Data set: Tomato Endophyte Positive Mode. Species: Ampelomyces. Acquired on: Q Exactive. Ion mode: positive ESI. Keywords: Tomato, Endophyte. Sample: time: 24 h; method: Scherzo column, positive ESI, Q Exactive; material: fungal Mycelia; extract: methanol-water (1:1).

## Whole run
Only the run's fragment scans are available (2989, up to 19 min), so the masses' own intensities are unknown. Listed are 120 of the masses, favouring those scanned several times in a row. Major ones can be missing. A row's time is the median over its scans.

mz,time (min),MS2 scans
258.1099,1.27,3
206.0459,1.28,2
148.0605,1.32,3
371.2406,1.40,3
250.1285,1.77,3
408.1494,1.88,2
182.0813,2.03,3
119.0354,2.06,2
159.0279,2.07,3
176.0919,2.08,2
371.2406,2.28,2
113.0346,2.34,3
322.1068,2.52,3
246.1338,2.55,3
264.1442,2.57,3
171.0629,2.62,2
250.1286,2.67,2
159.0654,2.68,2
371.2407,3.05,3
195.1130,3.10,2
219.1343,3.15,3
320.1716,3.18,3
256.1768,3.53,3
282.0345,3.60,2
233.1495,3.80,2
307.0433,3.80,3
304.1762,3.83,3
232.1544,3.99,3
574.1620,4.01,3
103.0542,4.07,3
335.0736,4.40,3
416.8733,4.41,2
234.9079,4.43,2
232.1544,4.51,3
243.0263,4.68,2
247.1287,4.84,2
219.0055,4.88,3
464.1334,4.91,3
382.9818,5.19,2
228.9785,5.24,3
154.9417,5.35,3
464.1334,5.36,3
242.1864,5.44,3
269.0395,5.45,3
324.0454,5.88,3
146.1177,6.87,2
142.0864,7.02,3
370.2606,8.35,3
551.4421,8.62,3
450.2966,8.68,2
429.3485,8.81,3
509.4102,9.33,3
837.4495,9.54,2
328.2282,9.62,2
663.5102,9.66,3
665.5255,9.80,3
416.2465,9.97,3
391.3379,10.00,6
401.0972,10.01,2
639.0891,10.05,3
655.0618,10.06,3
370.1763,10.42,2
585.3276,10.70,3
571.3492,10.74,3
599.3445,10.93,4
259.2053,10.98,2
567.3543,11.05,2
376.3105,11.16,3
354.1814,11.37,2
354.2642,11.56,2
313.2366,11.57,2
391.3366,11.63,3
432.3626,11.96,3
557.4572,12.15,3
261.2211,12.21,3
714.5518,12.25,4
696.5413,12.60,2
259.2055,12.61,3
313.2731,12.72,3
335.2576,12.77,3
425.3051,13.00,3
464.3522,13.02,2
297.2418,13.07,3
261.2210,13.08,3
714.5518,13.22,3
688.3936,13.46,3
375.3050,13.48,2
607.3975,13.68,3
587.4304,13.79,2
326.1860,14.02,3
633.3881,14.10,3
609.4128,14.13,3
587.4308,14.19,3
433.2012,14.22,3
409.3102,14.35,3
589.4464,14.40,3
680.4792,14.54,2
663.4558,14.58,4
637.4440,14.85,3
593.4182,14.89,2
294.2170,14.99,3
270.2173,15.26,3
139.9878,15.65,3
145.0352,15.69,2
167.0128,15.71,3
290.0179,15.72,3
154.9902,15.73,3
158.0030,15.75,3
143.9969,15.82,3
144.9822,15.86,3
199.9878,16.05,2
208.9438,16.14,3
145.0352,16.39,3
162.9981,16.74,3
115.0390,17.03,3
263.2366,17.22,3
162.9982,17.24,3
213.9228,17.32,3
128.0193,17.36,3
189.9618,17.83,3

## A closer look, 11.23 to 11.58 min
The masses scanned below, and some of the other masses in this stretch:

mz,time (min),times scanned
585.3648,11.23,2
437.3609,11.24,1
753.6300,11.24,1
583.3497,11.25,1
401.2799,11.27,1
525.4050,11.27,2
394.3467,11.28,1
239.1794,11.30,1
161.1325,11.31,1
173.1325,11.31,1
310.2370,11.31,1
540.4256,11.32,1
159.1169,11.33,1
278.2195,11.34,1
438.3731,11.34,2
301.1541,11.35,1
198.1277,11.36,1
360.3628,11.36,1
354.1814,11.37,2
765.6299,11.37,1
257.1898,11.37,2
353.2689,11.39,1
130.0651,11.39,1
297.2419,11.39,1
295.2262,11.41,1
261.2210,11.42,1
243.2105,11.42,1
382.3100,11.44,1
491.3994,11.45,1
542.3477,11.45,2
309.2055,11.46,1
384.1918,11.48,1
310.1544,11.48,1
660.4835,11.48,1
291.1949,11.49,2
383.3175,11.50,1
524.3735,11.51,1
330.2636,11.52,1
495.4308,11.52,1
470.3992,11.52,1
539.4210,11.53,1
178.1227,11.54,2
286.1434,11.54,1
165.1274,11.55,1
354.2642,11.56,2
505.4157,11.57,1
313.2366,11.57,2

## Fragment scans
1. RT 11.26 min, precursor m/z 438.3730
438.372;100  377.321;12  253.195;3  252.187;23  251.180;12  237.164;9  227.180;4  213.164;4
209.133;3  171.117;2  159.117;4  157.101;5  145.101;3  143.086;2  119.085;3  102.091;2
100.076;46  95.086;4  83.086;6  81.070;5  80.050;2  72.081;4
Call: Formula only (level 4): C30H47NO, [M+H]+.
Peak assignments:
- 438.372 = C30H48NO+ (precursor)
- 377.321 = C28H41+ loss of C2H7NO
- 253.195 = C19H25+
- 252.187 = C19H24+•
- 251.180 = C19H23+
- 237.164 = C18H21+
- 227.180 = C17H23+
- 213.164 = C16H21+
- 209.133 = C16H17+
- 171.117 = C13H15+
- 159.117 = C12H15+
- 157.101 = C12H13+
- 145.101 = C11H13+
- 143.086 = C11H11+
- 119.085 = C9H11+
- 102.091 = C5H12NO+
- 100.076 = C5H10NO+
- 95.086 = C7H11+
- 83.086 = C6H11+
- 81.070 = C6H9+
- 80.050 = C5H6N+
- 72.081 = C4H10N+

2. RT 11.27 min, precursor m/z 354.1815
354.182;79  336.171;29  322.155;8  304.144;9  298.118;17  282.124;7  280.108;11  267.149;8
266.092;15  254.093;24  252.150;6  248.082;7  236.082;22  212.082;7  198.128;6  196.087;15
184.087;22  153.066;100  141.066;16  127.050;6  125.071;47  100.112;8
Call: Likely formula C20H23N3O3 ([M+H]+, ion C20H24N3O3+). (p = 0.77).
Peak assignments:
- 354.182 = C20H24N3O3+ (precursor)
- 336.171 = C20H22N3O2+ loss of H2O
- 322.155 = C19H20N3O2+ loss of CH4O
- 304.144 = C19H18N3O+
- 298.118 = C16H16N3O3+ loss of C4H8
- 282.124 = C16H16N3O2+ loss of C4H8O
- 280.108 = C16H14N3O2+ loss of C4H10O
- 267.149 = C17H19N2O+ loss of C3H5NO2
- 266.092 = C15H12N3O2+ loss of C5H12O
- 254.093 = C14H12N3O2+
- 252.150 = C16H18N3+
- 236.082 = C14H10N3O+
- 212.082 = C12H10N3O+
- 198.128 = C14H16N+
- 196.087 = C12H10N3+
- 184.087 = C11H10N3+
- 153.066 = C7H9N2O2+
- 141.066 = C6H9N2O2+
- 127.050 = C5H7N2O2+
- 125.071 = C6H9N2O+
- 100.112 = C6H14N+
Structure candidates for C20H23N3O3 [M+H]+, most likely first:
- Astepyrazinol B, COc1nc(C)c(=O)[nH]c1CC1C(=O)Nc2c(CC=C(C)C)cccc21 (0.13)
- COc1nc(C)c(=O)[nH]c1Cc1c[nH]c2c(CC=C(C)C)c(O)ccc12 (in silico) (0.03)
- COc1nc(C)c(=O)[nH]c1Cc1c[nH]c2c(C(O)C=C(C)C)cccc12 (in silico) (0.03)
- COc1nc(C)c(=O)[nH]c1Cc1c[nH]c2c(CC=C(C)C)ccc(O)c12 (in silico) (0.03)
- other (0.78)

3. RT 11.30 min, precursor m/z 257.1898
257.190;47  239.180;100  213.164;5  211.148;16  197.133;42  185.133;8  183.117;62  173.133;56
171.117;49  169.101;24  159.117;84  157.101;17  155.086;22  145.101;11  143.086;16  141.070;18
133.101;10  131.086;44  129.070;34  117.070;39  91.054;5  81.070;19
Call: The ion is C18H25O+. (p = 1.00).
Peak assignments:
- 257.190 = C18H25O+ (precursor)
- 239.180 = C18H23+ loss of H2O
- 213.164 = C16H21+ loss of C2H4O
- 211.148 = C16H19+ loss of C2H6O
- 197.133 = C15H17+ loss of C3H8O
- 185.133 = C14H17+ loss of C4H8O
- 183.117 = C14H15+ loss of C4H10O
- 173.133 = C13H17+ loss of C5H8O
- 171.117 = C13H15+ loss of C5H10O
- 169.101 = C13H13+ loss of C5H12O
- 159.117 = C12H15+ loss of C6H10O
- 157.101 = C12H13+
- 155.086 = C12H11+
- 145.101 = C11H13+
- 143.086 = C11H11+
- 141.070 = C11H9+
- 133.101 = C10H13+
- 131.086 = C10H11+
- 129.070 = C10H9+
- 117.070 = C9H9+
- 91.054 = C7H7+
- 81.070 = C6H9+

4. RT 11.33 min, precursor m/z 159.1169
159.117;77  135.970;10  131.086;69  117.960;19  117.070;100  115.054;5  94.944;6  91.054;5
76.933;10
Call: The ion is C12H15+. (p = 0.96).
Peak assignments:
- 159.117 = C12H15+ (precursor)
- 131.086 = C10H11+ loss of C2H4
- 117.070 = C9H9+ loss of C3H6
- 115.054 = C9H7+ loss of C3H8
- 91.054 = C7H7+ loss of C5H8

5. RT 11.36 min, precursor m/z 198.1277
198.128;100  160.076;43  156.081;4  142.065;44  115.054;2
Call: The ion is C14H16N+. (p = 0.99).
Peak assignments:
- 198.128 = C14H16N+ (precursor)
- 156.081 = C11H10N+ loss of C3H6
- 142.065 = C10H8N+ loss of C4H8
- 115.054 = C9H7+ loss of C5H9N

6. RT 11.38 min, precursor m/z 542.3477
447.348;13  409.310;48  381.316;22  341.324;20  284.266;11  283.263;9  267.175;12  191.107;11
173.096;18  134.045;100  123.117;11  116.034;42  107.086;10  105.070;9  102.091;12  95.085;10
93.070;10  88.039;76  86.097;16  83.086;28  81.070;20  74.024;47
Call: The ion is C32H48NO6+. (p = 0.94). Likely class: Steroids and steroid derivatives.
Peak assignments:
- 409.310 = C28H41O2+
- 381.316 = C27H41O+
- 283.263 = C18H35O2+
- 267.175 = C19H23O+
- 191.107 = C12H15O2+
- 173.096 = C12H13O+
- 134.045 = C4H8NO4+
- 123.117 = C9H15+
- 116.034 = C4H6NO3+
- 107.086 = C8H11+
- 105.070 = C8H9+
- 102.091 = C5H12NO+
- 95.085 = C7H11+
- 93.070 = C7H9+
- 88.039 = C3H6NO2+
- 86.097 = C5H12N+
- 83.086 = C6H11+
- 81.070 = C6H9+
- 74.024 = C2H4NO2+

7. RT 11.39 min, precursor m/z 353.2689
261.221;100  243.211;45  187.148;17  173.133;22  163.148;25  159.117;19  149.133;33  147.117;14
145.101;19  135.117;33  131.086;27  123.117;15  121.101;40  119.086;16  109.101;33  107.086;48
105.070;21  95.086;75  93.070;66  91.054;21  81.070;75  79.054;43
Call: MG 18:3, C21H36O4, [M+H]+ (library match). (monoacylglycerol).
Peak assignments:
- 261.221 = C18H29O+ loss of C3H8O3
- 243.211 = C18H27+
- 187.148 = C14H19+
- 173.133 = C13H17+
- 163.148 = C12H19+
- 159.117 = C12H15+
- 149.133 = C11H17+
- 147.117 = C11H15+
- 145.101 = C11H13+
- 135.117 = C10H15+
- 131.086 = C10H11+
- 123.117 = C9H15+
- 121.101 = C9H13+
- 119.086 = C9H11+
- 109.101 = C8H13+
- 107.086 = C8H11+
- 105.070 = C8H9+
- 95.086 = C7H11+
- 93.070 = C7H9+
- 91.054 = C7H7+
- 81.070 = C6H9+
- 79.054 = C6H7+

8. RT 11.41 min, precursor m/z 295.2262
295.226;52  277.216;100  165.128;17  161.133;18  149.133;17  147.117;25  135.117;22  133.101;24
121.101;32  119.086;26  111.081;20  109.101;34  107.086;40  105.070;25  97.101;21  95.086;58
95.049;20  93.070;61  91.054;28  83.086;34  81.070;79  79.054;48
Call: The ion is C18H31O3+. (p = 1.00).
Peak assignments:
- 295.226 = C18H31O3+ (precursor)
- 277.216 = C18H29O2+ loss of H2O
- 165.128 = C11H17O+
- 161.133 = C12H17+
- 149.133 = C11H17+
- 147.117 = C11H15+
- 135.117 = C10H15+
- 133.101 = C10H13+
- 121.101 = C9H13+
- 119.086 = C9H11+
- 111.081 = C7H11O+
- 109.101 = C8H13+
- 107.086 = C8H11+
- 105.070 = C8H9+
- 97.101 = C7H13+
- 95.086 = C7H11+
- 95.049 = C6H7O+
- 93.070 = C7H9+
- 91.054 = C7H7+
- 83.086 = C6H11+
- 81.070 = C6H9+
- 79.054 = C6H7+

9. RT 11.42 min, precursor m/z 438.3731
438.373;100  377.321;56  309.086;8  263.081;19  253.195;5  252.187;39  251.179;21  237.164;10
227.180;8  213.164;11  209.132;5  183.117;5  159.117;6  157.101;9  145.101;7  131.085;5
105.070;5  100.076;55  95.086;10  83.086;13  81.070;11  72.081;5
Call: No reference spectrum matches. Ranked ion formulas (unconfirmed): C30H48NO+ 0.76. Top candidate: [M+H]+ of C30H47NO. Assuming C30H48NO+: assigned ions: 377.321 C28H41+, 253.195 C19H25+, 251.179 C19H23+, 237.164 C18H21+, 227.180 C17H23+, 213.164 C16H21+, 209.132 C16H17+, 183.117 C14H15+, 159.117 C12H15+, 157.101 C12H13+, 145.101 C11H13+, 131.085 C10H11+, 105.070 C8H9+, 100.076 C5H10NO+, 95.086 C7H11+, 83.086 C6H11+, 81.070 C6H9+, 72.081 C4H10N+.

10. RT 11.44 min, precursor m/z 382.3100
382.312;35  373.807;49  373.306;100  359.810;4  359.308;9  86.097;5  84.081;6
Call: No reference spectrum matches. Formula: undetermined. Fragments with one fitting formula: 86.097 C5H12N+, 84.081 C5H10N+.

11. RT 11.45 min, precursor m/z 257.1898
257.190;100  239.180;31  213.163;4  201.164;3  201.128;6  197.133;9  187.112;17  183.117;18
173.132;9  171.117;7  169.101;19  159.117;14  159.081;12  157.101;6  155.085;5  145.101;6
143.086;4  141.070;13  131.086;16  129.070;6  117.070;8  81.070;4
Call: The ion is C18H25O+. (p = 1.00).
Peak assignments:
- 257.190 = C18H25O+ (precursor)
- 239.180 = C18H23+ loss of H2O
- 213.163 = C16H21+ loss of C2H4O
- 201.164 = C15H21+ loss of C3H4O
- 201.128 = C14H17O+ loss of C4H8
- 197.133 = C15H17+ loss of C3H8O
- 187.112 = C13H15O+ loss of C5H10
- 183.117 = C14H15+ loss of C4H10O
- 173.132 = C13H17+ loss of C5H8O
- 171.117 = C13H15+ loss of C5H10O
- 169.101 = C13H13+ loss of C5H12O
- 159.117 = C12H15+ loss of C6H10O
- 159.081 = C11H11O+ loss of C7H14
- 157.101 = C12H13+
- 155.085 = C12H11+
- 145.101 = C11H13+
- 143.086 = C11H11+
- 141.070 = C11H9+
- 131.086 = C10H11+
- 129.070 = C10H9+
- 117.070 = C9H9+
- 81.070 = C6H9+

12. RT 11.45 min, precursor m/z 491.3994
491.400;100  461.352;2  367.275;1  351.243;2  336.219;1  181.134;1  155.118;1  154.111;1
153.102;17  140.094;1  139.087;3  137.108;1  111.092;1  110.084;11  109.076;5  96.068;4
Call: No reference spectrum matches. Ranked ion formulas (unconfirmed): C33H51N2O+ 0.64. Top candidate: [M+H]+ of C33H50N2O. Assuming C33H51N2O+: fragments: 461.352 C31H45N2O+, 367.275 C24H35N2O+, 351.243 C23H31N2O+, 181.134 C10H17N2O+, 155.118 C8H15N2O+, 153.102 C8H13N2O+, 139.087 C7H11N2O+, 137.108 C8H13N2+, 111.092 C6H11N2+, 109.076 C6H9N2+.

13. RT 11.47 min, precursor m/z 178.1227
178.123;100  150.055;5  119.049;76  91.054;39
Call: The ion is C11H16NO+. (p = 1.00).
Peak assignments:
- 178.123 = C11H16NO+ (precursor)
- 119.049 = C8H7O+ loss of C3H9N
- 91.054 = C7H7+ loss of C4H9NO
Structure candidates for C11H16NO [M]+, most likely first:
- [(E)-2-(4-hydroxyphenyl)ethenyl]-trimethylazanium, C[N+](C)(C)C=Cc1ccc(O)cc1 (0.12)
- trimethyl(phenacyl)azanium, C[N+](C)(C)CC(=O)c1ccccc1 (0.10)
- trimethyl-(4-methylbenzoyl)azanium, Cc1ccc(C(=O)[N+](C)(C)C)cc1 (0.06)
- (2-formylphenyl)methyl-trimethylazanium, C[N+](C)(C)Cc1ccccc1C=O (0.05)
- other (0.67)

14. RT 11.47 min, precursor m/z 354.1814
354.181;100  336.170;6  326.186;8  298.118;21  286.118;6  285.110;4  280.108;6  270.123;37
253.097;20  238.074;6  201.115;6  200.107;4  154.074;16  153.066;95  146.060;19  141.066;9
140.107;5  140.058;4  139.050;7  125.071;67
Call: Likely formula C20H23N3O3 ([M+H]+, ion C20H24N3O3+). (p = 0.98). Likely class: Indoles and derivatives.
Peak assignments:
- 354.181 = C20H24N3O3+ (precursor)
- 336.170 = C20H22N3O2+ loss of H2O
- 326.186 = C19H24N3O2+ loss of CO
- 298.118 = C16H16N3O3+ loss of C4H8
- 286.118 = C15H16N3O3+ loss of C5H8
- 280.108 = C16H14N3O2+ loss of C4H10O
- 270.123 = C15H16N3O2+ loss of C5H8O
- 253.097 = C15H13N2O2+
- 200.107 = C13H14NO+
- 154.074 = C7H10N2O2+•
- 153.066 = C7H9N2O2+
- 146.060 = C9H8NO+
- 141.066 = C6H9N2O2+
- 140.107 = C8H14NO+
- 139.050 = C6H7N2O2+
- 125.071 = C6H9N2O+
Structure candidates for C20H23N3O3 [M+H]+, most likely first:
- Astepyrazinol B, COc1nc(C)c(=O)[nH]c1CC1C(=O)Nc2c(CC=C(C)C)cccc21 (0.40)
- other (0.60)

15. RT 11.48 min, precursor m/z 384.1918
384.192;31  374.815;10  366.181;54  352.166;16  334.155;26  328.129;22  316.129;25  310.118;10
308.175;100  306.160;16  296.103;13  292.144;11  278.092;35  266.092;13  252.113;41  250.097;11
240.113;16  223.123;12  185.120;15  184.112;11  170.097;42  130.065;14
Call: Likely formula C21H25N3O4 ([M+H]+, ion C21H26N3O4+). (p = 0.89).
Peak assignments:
- 384.192 = C21H26N3O4+ (precursor)
- 366.181 = C21H24N3O3+ loss of H2O
- 352.166 = C20H22N3O3+ loss of CH4O
- 334.155 = C20H20N3O2+
- 328.129 = C17H18N3O4+ loss of C4H8
- 316.129 = C16H18N3O4+ loss of C5H8
- 310.118 = C17H16N3O3+ loss of C4H10O
- 308.175 = C19H22N3O+ loss of C2H4O3
- 306.160 = C19H20N3O+ loss of C2H6O3
- 296.103 = C16H14N3O3+ loss of C5H12O
- 292.144 = C18H18N3O+ loss of C3H8O3
- 266.092 = C15H12N3O2+
- 252.113 = C15H14N3O+
- 250.097 = C15H12N3O+
- 240.113 = C14H14N3O+
- 223.123 = C15H15N2+
- 185.120 = C13H15N+•
- 184.112 = C13H14N+
- 170.097 = C12H12N+
- 130.065 = C9H8N+

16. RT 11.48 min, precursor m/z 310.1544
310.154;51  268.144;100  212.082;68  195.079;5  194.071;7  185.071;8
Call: Likely formula C18H19N3O2 ([M+H]+, ion C18H20N3O2+). (p = 0.73).
Peak assignments:
- 310.154 = C18H20N3O2+ (precursor)
- 268.144 = C16H18N3O+ loss of C2H2O
- 212.082 = C12H10N3O+ loss of C6H10O
- 194.071 = C12H8N3+
- 185.071 = C11H9N2O+

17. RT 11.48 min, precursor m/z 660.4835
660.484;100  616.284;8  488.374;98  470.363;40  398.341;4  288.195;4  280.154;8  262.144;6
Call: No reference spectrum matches. Ranked ion formulas (unconfirmed): C39H66NO7+ 0.76. Assuming C39H66NO7+: fragments: 488.374 C30H50NO4+, 470.363 C30H48NO3+, 398.341 C27H44NO+, 288.195 C18H26NO2+, 280.154 C15H22NO4+, 262.144 C15H20NO3+.

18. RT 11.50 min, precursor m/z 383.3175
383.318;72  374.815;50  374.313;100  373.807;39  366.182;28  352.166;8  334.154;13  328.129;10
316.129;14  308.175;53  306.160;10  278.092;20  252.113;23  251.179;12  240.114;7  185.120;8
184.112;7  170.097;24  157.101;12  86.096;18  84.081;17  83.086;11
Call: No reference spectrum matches. Formula: undetermined. Fragments with one fitting formula: 170.097 C12H12N+, 157.101 C12H13+, 86.096 C5H12N+, 84.081 C5H10N+, 83.086 C6H11+. Possible markers: 86.096 (leucine or isoleucine immonium), 84.081 (lysine or pipecolate immonium).

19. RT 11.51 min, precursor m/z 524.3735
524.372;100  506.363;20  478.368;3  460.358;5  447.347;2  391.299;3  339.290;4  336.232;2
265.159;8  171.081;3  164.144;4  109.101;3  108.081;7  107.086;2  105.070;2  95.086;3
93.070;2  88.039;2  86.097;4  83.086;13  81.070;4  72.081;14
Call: Tentative composition C33H50NO4+. (p = 0.89).
Peak assignments:
- 524.372 = C33H50NO4+ (precursor)
- 506.363 = C33H48NO3+ loss of H2O
- 478.368 = C32H48NO2+ loss of CH2O2
- 460.358 = C32H46NO+ loss of CH2O2 + H2O
- 447.347 = C28H47O4+ loss of C5H3N
- 391.299 = C28H39O+
- 339.290 = C21H39O3+
- 336.232 = C23H30NO+
- 265.159 = C19H21O+
- 171.081 = C12H11O+
- 164.144 = C11H18N+
- 109.101 = C8H13+
- 108.081 = C7H10N+
- 107.086 = C8H11+
- 105.070 = C8H9+
- 95.086 = C7H11+
- 93.070 = C7H9+
- 88.039 = C3H6NO2+
- 86.097 = C5H12N+
- 83.086 = C6H11+
- 81.070 = C6H9+
- 72.081 = C4H10N+

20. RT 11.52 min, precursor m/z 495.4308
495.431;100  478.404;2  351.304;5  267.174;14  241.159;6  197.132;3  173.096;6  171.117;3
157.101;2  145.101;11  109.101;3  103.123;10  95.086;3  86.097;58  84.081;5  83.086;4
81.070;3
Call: Tentative composition C33H55N2O+. (p = 0.74).
Peak assignments:
- 495.431 = C33H55N2O+ (precursor)
- 478.404 = C33H52NO+ loss of NH3
- 351.304 = C26H39+
- 267.174 = C19H23O+
- 241.159 = C17H21O+
- 197.132 = C15H17+
- 173.096 = C12H13O+
- 171.117 = C13H15+
- 157.101 = C12H13+
- 145.101 = C11H13+
- 109.101 = C8H13+
- 103.123 = C5H15N2+
- 95.086 = C7H11+
- 86.097 = C5H12N+
- 84.081 = C5H10N+
- 83.086 = C6H11+
- 81.070 = C6H9+

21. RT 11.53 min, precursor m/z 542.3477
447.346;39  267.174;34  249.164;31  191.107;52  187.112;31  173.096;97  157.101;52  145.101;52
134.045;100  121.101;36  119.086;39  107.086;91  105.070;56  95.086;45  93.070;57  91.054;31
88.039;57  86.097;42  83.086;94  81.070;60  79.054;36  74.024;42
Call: The ion is C32H48NO6+. (p = 0.94). Likely class: Steroids and steroid derivatives.
Peak assignments:
- 267.174 = C19H23O+
- 249.164 = C19H21+
- 191.107 = C12H15O2+
- 187.112 = C13H15O+
- 173.096 = C12H13O+
- 157.101 = C12H13+
- 145.101 = C11H13+
- 134.045 = C4H8NO4+
- 121.101 = C9H13+
- 119.086 = C9H11+
- 107.086 = C8H11+
- 105.070 = C8H9+
- 95.086 = C7H11+
- 93.070 = C7H9+
- 91.054 = C7H7+
- 88.039 = C3H6NO2+
- 86.097 = C5H12N+
- 83.086 = C6H11+
- 81.070 = C6H9+
- 79.054 = C6H7+
- 74.024 = C2H4NO2+

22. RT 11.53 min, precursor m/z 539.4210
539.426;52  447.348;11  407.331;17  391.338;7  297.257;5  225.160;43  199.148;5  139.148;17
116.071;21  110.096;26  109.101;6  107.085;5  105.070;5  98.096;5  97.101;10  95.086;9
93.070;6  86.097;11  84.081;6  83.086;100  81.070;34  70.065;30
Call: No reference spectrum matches. Ranked ion formulas (unconfirmed): C34H55N2O3+ 0.71. Assuming C34H55N2O3+: fragments: 407.331 C29H43O+, 391.338 C29H43+, 297.257 C22H33+, 225.160 C12H21N2O2+, 199.148 C15H19+, 139.148 C10H19+, 116.071 C5H10NO2+, 110.096 C7H12N+, 109.101 C8H13+, 107.085 C8H11+, 105.070 C8H9+, 98.096 C6H12N+, 97.101 C7H13+, 95.086 C7H11+, 93.070 C7H9+, 86.097 C5H12N+, 84.081 C5H10N+, 83.086 C6H11+, 81.070 C6H9+, 70.065 C4H8N+.

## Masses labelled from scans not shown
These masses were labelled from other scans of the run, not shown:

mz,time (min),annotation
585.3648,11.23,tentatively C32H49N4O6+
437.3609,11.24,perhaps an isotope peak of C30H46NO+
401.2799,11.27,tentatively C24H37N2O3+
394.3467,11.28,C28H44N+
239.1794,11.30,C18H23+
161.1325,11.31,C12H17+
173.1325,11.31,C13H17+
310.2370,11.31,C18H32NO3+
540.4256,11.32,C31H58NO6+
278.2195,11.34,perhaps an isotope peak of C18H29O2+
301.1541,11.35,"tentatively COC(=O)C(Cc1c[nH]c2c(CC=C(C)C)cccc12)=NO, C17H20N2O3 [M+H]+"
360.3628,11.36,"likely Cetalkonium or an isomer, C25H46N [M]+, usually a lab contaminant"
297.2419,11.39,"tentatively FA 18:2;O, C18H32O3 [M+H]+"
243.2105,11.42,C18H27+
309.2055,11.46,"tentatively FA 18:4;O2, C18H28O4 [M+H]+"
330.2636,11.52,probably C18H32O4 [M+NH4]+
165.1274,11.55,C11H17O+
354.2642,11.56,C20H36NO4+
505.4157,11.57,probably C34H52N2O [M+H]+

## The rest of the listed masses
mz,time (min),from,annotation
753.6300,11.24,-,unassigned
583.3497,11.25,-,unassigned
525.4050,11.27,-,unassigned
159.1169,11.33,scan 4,C12H15+
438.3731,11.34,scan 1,probably C30H47NO [M+H]+
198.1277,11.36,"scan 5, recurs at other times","C14H16N+ (perhaps background, or a peak's tail)"
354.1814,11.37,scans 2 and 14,probably C20H23N3O3 [M+H]+
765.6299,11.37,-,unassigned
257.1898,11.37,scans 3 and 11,C18H25O+
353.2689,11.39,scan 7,"putatively MG 18:3, C21H36O4 [M+H]+"
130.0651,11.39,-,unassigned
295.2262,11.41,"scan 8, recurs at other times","C18H31O3+ (perhaps background, or a peak's tail)"
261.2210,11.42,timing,probably [M+H-2H2O]+ of the molecule that gives 297.2419 (tentatively FA 18:2;O)
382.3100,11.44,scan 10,unassigned
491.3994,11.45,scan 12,unassigned
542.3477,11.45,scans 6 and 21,C32H48NO6+
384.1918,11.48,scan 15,probably C21H25N3O4 [M+H]+
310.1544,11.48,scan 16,probably C18H19N3O2 [M+H]+
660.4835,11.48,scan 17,unassigned
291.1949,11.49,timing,probably [M+H-H2O]+ of the molecule that gives 309.2055 (tentatively FA 18:4;O2)
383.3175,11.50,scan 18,unassigned
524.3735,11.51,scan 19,tentatively C33H50NO4+
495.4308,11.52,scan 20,tentatively C33H55N2O+
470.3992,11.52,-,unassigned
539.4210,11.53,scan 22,unassigned
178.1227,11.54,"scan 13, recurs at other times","C11H16NO+ (perhaps background, or a peak's tail)"
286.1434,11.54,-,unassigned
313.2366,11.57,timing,probably [M+H]+ of the molecule that gives 330.2636 (C18H32O4)

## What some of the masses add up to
- At 11.39 min, 2 masses probably come from one molecule, tentatively FA 18:2;O (C18H32O3): 297.2419 [M+H]+ and 261.2210 [M+H-2H2O]+.
- At 11.46 min, 2 masses probably come from one molecule, tentatively FA 18:4;O2 (C18H28O4): 309.2055 [M+H]+ and 291.1949 [M+H-H2O]+.
- At 11.52 min, 2 masses probably come from one molecule, C18H32O4: 330.2636 [M+NH4]+ and 313.2366 [M+H]+.